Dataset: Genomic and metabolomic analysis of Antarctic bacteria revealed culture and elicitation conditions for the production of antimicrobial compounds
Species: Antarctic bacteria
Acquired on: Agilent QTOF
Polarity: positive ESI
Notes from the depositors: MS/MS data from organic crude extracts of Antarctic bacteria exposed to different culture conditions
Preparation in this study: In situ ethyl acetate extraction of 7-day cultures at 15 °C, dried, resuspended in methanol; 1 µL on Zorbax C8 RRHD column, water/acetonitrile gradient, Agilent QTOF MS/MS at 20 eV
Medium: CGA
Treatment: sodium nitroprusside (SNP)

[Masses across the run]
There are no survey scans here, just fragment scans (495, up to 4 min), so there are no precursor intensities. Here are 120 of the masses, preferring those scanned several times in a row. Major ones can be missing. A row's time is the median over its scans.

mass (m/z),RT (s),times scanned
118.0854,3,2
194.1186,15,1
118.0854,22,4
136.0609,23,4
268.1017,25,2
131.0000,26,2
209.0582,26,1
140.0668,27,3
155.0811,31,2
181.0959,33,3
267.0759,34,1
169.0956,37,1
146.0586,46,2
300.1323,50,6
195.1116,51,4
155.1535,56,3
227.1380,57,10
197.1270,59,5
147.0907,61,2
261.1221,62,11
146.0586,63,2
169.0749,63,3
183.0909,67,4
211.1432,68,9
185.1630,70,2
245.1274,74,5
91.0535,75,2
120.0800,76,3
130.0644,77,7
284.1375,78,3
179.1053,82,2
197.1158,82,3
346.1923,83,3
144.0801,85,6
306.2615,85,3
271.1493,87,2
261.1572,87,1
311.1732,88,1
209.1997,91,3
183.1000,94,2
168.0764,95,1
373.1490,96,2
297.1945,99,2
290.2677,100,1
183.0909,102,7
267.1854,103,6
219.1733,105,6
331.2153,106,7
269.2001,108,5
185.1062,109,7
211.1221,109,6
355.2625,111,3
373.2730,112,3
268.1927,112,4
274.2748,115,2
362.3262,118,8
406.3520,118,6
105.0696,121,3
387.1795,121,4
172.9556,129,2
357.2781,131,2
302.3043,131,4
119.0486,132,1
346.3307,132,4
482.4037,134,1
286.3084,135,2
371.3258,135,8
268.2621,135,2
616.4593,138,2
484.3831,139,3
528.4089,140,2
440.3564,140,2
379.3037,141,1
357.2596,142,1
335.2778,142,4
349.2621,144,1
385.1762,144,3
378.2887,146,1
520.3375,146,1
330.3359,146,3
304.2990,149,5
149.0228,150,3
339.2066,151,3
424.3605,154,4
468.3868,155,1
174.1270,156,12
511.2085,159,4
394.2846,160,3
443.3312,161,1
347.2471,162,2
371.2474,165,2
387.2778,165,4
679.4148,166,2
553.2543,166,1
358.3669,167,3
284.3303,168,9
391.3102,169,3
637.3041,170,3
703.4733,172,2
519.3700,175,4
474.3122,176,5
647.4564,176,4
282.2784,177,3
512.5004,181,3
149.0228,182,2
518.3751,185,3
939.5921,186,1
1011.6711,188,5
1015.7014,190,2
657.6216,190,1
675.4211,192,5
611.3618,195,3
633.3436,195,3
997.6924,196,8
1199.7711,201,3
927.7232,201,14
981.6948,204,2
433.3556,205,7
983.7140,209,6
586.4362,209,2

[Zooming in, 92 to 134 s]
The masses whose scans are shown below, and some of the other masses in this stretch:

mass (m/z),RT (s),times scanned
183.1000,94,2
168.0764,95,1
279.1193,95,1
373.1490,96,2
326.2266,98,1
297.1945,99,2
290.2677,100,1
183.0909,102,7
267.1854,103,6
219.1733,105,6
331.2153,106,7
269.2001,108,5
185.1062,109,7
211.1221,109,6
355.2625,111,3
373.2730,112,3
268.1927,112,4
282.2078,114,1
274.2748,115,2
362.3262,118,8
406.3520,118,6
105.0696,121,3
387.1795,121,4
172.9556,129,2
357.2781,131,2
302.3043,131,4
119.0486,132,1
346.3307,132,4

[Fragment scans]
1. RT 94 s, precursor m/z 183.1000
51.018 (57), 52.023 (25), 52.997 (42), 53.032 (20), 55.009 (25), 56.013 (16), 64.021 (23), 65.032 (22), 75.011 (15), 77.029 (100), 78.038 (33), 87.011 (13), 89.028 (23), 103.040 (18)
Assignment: Ion formula C10H15O3+; adduct and structure open. This scan alone may not settle the call. Some main peaks are unassigned, so the spectrum may be mixed.

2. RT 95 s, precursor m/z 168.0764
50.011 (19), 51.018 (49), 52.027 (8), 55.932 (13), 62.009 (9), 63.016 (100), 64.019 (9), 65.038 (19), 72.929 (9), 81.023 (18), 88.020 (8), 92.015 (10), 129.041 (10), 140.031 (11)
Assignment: Best ion formula, uncertain: C7H10N3O2+. This scan alone may not settle the call. Some main peaks are unassigned, so the spectrum may be mixed.

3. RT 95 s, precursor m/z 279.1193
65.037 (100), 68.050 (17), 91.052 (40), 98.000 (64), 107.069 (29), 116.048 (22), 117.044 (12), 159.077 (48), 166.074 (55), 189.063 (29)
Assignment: Small ions: 107.069 C4H11O3+, 68.050 C4H6N+. Formula: undetermined. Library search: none.

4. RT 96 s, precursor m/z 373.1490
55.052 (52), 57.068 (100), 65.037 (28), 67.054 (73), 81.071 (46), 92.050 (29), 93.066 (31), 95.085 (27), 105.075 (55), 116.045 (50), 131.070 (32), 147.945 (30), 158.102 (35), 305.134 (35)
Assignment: Small ions: 92.050 C6H6N+, 81.071 C6H9+, 57.068 C4H9+. Formula: undetermined. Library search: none.

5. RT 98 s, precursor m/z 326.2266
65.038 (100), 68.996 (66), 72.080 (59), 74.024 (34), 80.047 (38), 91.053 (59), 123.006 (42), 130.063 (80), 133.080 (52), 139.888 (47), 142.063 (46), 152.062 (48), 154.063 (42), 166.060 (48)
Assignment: Small ions: 74.024 C2H4NO2+, 72.080 C4H10N+. Formula: undetermined. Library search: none.

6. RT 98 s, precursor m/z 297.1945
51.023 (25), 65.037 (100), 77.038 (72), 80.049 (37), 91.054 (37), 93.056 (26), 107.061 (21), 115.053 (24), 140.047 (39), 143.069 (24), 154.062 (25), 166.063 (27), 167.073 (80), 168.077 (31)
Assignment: C19H25N2O+; most likely C19H24N2O as [M+H]+. No structure assigned.
Assigned peaks:
  51.023 = C4H3+
  65.037 = C5H5+
  77.038 = C6H5+
  80.049 = C5H6N+
  91.054 = C7H7+
  107.061 = C6H7N2+
  115.053 = C9H7+
  166.063 = C12H8N+

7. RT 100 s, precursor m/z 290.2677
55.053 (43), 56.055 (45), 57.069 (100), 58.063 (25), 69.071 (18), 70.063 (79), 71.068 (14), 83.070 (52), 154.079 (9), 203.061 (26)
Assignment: Ion formula C16H36NO3+; adduct and structure open. This scan alone may not settle the call.
Structure candidates for C16H35NO3 [M+H]+, most likely first:
  2-[decyl-[2-(2-hydroxyethoxy)ethyl]amino]ethanol, CCCCCCCCCCN(CCO)CCOCCO: 18%
  2-[2-decoxyethyl(2-hydroxyethyl)amino]ethanol, CCCCCCCCCCOCCN(CCO)CCO: 7%
  none of these: 75%
Assigned peaks:
  55.053 = C4H7+
  57.069 = C4H9+
  69.071 = C5H9+
  70.063 = C4H8N+

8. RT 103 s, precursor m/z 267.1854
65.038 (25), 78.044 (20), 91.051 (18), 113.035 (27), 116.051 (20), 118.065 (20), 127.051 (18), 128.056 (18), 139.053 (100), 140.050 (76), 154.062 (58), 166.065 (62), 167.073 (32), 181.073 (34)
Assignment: Likely calcium adduct ion: CaC14H29NO+.

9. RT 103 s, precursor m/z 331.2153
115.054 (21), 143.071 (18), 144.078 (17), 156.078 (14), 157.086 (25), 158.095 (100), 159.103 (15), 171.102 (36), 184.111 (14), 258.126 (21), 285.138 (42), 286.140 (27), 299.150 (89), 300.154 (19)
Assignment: Best ion formula, uncertain: C23H27N2+. This scan alone may not settle the call. Some main peaks are unassigned, so the spectrum may be mixed.

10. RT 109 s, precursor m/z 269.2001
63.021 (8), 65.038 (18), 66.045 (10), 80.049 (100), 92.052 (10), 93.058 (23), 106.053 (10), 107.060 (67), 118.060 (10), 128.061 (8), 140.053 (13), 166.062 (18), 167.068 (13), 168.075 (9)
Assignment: [M+H]+ of C18H24N2, probably 6PPD, CC(C)CC(C)Nc1ccc(Nc2ccccc2)cc1.
Structure candidates for C18H24N2 [M+H]+, most likely first:
  6PPD, CC(C)CC(C)Nc1ccc(Nc2ccccc2)cc1: 86%
  4-N-hexan-2-yl-1-N-phenylbenzene-1,4-diamine, CCCCC(C)Nc1ccc(Nc2ccccc2)cc1: 4%
  none of these: 10%
Assigned peaks:
  63.021 = C5H3+
  65.038 = C5H5+
  80.049 = C5H6N+
  107.060 = C6H7N2+

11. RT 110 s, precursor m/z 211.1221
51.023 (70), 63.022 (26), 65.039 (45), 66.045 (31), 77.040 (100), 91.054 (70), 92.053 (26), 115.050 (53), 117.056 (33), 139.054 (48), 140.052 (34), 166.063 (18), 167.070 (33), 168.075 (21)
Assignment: C14H15N2+; most likely C14H14N2 as [M+H]+. No structure assigned.
Structure candidates for C14H14N2 [M+H]+, most likely first:
  N,N-diphenylaziridin-1-amine, c1ccc(N(c2ccccc2)N2CC2)cc1: 7%
  2-ethenyl-1,1-diphenylhydrazine, C=CNN(c1ccccc1)c1ccccc1: 5%
  none of these: 88%
Assigned peaks:
  51.023 = C4H3+
  63.022 = C5H3+
  65.039 = C5H5+
  77.040 = C6H5+
  91.054 = C7H7+
  139.054 = C11H7+ (C3H8N2 lost)
  166.063 = C12H8N+ (C2H7N lost)

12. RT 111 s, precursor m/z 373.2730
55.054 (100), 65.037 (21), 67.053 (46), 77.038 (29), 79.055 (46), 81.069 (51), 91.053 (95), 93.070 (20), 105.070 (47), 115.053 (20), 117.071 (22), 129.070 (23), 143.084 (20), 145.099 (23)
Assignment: C24H37O3+; most likely C24H36O3 as [M+H]+. No structure assigned.
Assigned peaks:
  55.054 = C4H7+
  65.037 = C5H5+
  67.053 = C5H7+
  77.038 = C6H5+
  79.055 = C6H7+
  81.069 = C6H9+
  91.053 = C7H7+
  93.070 = C7H9+
  105.070 = C8H9+
  115.053 = C9H7+
  117.071 = C9H9+
  129.070 = C10H9+
  143.084 = C11H11+

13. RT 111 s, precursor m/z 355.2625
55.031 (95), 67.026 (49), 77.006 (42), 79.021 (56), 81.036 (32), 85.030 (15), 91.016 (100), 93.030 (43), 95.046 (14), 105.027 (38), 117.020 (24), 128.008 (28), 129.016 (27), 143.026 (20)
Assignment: Elutes with scan 12, and together they fit one molecule, C24H36O3, as [M+H]+ there and [M+H-H2O]+ here. That would make the ion C24H35O2+.

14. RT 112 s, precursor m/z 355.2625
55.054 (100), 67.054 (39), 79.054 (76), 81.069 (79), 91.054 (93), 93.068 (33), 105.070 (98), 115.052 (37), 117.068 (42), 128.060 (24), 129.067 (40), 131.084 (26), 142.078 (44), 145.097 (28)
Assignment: Appears at about the same time as scan 12, and together they fit one molecule, C24H36O3, as [M+H]+ there and [M+H-H2O]+ here. Without that clue: Small ions: 105.070 C8H9+, 55.054 C4H7+. Formula: undetermined. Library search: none.

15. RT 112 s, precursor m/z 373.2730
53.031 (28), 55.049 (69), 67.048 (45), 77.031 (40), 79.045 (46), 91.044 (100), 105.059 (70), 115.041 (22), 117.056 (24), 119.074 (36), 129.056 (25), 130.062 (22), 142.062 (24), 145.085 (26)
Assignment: Ion formula C24H37O3+; adduct and structure open. This scan alone may not settle the call. Some main peaks are unassigned, so the spectrum may be mixed.

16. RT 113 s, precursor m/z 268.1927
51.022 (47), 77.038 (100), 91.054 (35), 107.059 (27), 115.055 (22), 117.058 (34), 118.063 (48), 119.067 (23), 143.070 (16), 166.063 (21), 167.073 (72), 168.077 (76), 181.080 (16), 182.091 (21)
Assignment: Small ions: 77.038 C6H5+. Formula: undetermined. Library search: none.

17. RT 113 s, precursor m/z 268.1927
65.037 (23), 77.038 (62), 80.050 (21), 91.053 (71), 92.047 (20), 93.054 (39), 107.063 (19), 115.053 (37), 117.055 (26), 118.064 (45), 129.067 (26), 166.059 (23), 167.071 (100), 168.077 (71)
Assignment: Small ions: 93.054 C3H9O3+, 80.050 C5H6N+. Formula: undetermined. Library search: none.

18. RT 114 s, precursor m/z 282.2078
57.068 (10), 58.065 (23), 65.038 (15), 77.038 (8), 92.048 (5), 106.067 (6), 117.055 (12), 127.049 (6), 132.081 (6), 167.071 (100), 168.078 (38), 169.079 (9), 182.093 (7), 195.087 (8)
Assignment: Reads as siloxane background ion. This scan alone may not settle the call.

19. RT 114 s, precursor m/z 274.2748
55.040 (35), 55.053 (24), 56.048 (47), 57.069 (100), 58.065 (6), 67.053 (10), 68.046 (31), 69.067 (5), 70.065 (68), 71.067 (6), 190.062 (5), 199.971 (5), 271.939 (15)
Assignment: [M+H]+ of C16H35NO2; probably Lauryldiethanolamine, CCCCCCCCCCCCN(CCO)CCO or a near isomer.
Assigned peaks:
  55.053 = C4H7+
  56.048 = C3H6N+
  57.069 = C4H9+
  58.065 = C3H8N+
  67.053 = C5H7+
  70.065 = C4H8N+

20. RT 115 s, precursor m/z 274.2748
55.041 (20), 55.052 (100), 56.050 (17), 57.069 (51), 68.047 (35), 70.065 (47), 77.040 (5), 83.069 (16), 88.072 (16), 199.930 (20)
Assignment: [M+H]+ of C16H35NO2; probably Lauryldiethanolamine, CCCCCCCCCCCCN(CCO)CCO or a near isomer. Class: Organonitrogen compounds.
Assigned peaks:
  55.052 = C4H7+
  56.050 = C3H6N+
  57.069 = C4H9+
  70.065 = C4H8N+

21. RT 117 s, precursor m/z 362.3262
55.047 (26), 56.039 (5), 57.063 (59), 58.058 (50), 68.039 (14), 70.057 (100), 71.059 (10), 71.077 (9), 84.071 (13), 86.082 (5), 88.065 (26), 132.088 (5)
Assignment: Ion formula C20H44NO4+; adduct and structure open. This scan alone may not settle the call. Some main peaks are unassigned, so the spectrum may be mixed.

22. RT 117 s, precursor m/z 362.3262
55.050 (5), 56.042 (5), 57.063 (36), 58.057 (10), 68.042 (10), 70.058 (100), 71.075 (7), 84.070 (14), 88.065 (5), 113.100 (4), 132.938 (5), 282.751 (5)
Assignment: Ion formula C20H44NO4+; adduct and structure open. This scan alone may not settle the call. Some main peaks are unassigned, so the spectrum may be mixed.

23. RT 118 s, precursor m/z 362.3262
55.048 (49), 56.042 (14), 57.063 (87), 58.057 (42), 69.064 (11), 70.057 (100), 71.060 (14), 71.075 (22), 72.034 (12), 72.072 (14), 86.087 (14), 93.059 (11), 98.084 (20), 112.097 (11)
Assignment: Best ion formula, uncertain: C20H44NO4+. This scan alone may not settle the call. Some main peaks are unassigned, so the spectrum may be mixed.

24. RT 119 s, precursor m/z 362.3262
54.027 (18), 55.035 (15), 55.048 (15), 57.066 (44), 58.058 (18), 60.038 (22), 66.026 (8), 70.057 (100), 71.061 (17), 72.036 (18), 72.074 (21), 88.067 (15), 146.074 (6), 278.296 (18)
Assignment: Best ion formula, uncertain: C20H44NO4+. This scan alone may not settle the call. Some main peaks are unassigned, so the spectrum may be mixed.

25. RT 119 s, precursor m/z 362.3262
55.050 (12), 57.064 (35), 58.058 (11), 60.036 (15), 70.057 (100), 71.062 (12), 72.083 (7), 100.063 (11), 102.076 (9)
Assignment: Best ion formula, uncertain: C20H44NO4+. This scan alone may not settle the call. Some main peaks are unassigned, so the spectrum may be mixed.

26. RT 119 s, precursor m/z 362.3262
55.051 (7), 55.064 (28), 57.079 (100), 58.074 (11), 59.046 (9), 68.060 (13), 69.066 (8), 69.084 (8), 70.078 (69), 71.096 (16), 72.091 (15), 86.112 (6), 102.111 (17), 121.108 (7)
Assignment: Ion formula C20H44NO4+; adduct and structure open. This scan alone may not settle the call. Some main peaks are unassigned, so the spectrum may be mixed.

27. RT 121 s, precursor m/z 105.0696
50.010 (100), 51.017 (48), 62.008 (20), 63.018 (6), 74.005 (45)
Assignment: Ion formula C8H9+; adduct and structure open. Some main peaks are unassigned, so the spectrum may be mixed.

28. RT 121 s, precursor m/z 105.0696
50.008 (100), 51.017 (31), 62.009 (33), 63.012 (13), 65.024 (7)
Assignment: Ion formula C8H9+; adduct and structure open. Some main peaks are unassigned, so the spectrum may be mixed.

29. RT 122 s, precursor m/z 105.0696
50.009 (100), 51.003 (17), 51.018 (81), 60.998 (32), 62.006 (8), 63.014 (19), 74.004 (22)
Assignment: Ion formula C8H9+; adduct and structure open. Some main peaks are unassigned, so the spectrum may be mixed.

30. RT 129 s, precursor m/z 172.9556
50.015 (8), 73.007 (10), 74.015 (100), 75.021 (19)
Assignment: Reads as inorganic or metal-containing ion. This scan alone may not settle the call.

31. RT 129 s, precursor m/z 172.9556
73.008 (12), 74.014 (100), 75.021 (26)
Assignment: Reads as inorganic or metal-containing ion. This scan alone may not settle the call.

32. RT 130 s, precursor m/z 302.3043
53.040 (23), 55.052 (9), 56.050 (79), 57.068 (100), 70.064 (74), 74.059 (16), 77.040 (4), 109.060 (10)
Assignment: C18H40NO2+; most likely C18H39NO2 as [M+H]+. No structure assigned. Class: Organonitrogen compounds.
Assigned peaks:
  53.040 = C4H5+
  56.050 = C3H6N+
  70.064 = C4H8N+
  74.059 = C3H8NO+

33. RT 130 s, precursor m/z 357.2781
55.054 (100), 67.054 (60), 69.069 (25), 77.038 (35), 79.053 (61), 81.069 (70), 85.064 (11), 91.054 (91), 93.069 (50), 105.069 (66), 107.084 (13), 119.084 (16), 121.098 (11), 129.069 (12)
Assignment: Best ion formula, uncertain: C24H37O2+.
Assigned peaks:
  55.054 = C4H7+
  67.054 = C5H7+
  69.069 = C5H9+
  77.038 = C6H5+
  79.053 = C6H7+
  81.069 = C6H9+
  85.064 = C5H9O+
  91.054 = C7H7+
  93.069 = C7H9+
  105.069 = C8H9+
  107.084 = C8H11+
  119.084 = C9H11+
  129.069 = C10H9+

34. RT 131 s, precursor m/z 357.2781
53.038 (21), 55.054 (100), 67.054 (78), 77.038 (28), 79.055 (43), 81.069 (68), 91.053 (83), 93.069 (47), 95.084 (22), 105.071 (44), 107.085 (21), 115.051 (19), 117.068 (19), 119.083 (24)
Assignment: Best ion formula, uncertain: C24H37O2+.
Assigned peaks:
  53.038 = C4H5+
  55.054 = C4H7+
  67.054 = C5H7+
  77.038 = C6H5+
  79.055 = C6H7+
  81.069 = C6H9+
  91.053 = C7H7+
  93.069 = C7H9+
  95.084 = C7H11+
  105.071 = C8H9+
  107.085 = C8H11+
  117.068 = C9H9+

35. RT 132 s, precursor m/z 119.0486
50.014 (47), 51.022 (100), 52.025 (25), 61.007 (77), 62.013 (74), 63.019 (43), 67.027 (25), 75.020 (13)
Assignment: C8H7O+; most likely C8H6O as [M+H]+. No structure assigned. This scan alone may not settle the call.
Assigned peaks:
  51.022 = C4H3+ (C4H4O lost)

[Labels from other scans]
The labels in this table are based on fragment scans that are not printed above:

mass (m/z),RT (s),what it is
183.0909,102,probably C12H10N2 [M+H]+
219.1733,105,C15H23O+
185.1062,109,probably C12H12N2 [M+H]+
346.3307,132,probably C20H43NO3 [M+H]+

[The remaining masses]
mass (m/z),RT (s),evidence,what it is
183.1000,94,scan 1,probably C10H15O3+ (the spectrum may be mixed)
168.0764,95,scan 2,tentatively C7H10N3O2+ (the spectrum may be mixed)
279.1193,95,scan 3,unknown
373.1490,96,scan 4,unknown
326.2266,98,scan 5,unknown
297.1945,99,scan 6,probably C19H24N2O [M+H]+
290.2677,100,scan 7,probably C16H36NO3+
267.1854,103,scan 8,probably a calcium adduct ion
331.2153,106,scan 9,tentatively C23H27N2+ (the spectrum may be mixed)
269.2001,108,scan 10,"likely 6PPD, C18H24N2 [M+H]+, usually a lab contaminant"
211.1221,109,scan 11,probably C14H14N2 [M+H]+
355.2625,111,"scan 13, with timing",probably [M+H-H2O]+ of the molecule that gives 373.2730 (C24H36O3)
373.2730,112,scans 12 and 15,probably C24H36O3 [M+H]+
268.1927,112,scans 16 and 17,unknown
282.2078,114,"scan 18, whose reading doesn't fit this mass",unknown
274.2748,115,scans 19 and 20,"likely Lauryldiethanolamine or an isomer, C16H35NO2 [M+H]+, usually a lab contaminant"
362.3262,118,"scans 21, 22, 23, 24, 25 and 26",probably C20H44NO4+ (the spectrum may be mixed)
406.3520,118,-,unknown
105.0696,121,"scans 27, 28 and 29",probably C8H9+ (the spectrum may be mixed)
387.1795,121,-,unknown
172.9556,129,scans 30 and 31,probably an inorganic or metal-containing ion
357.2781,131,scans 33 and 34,tentatively C24H37O2+
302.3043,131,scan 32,probably C18H39NO2 [M+H]+
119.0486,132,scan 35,probably C8H6O [M+H]+

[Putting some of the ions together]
- At 112 s, 2 masses probably come from one molecule, C24H36O3: 373.2730 [M+H]+ and 355.2625 [M+H-H2O]+.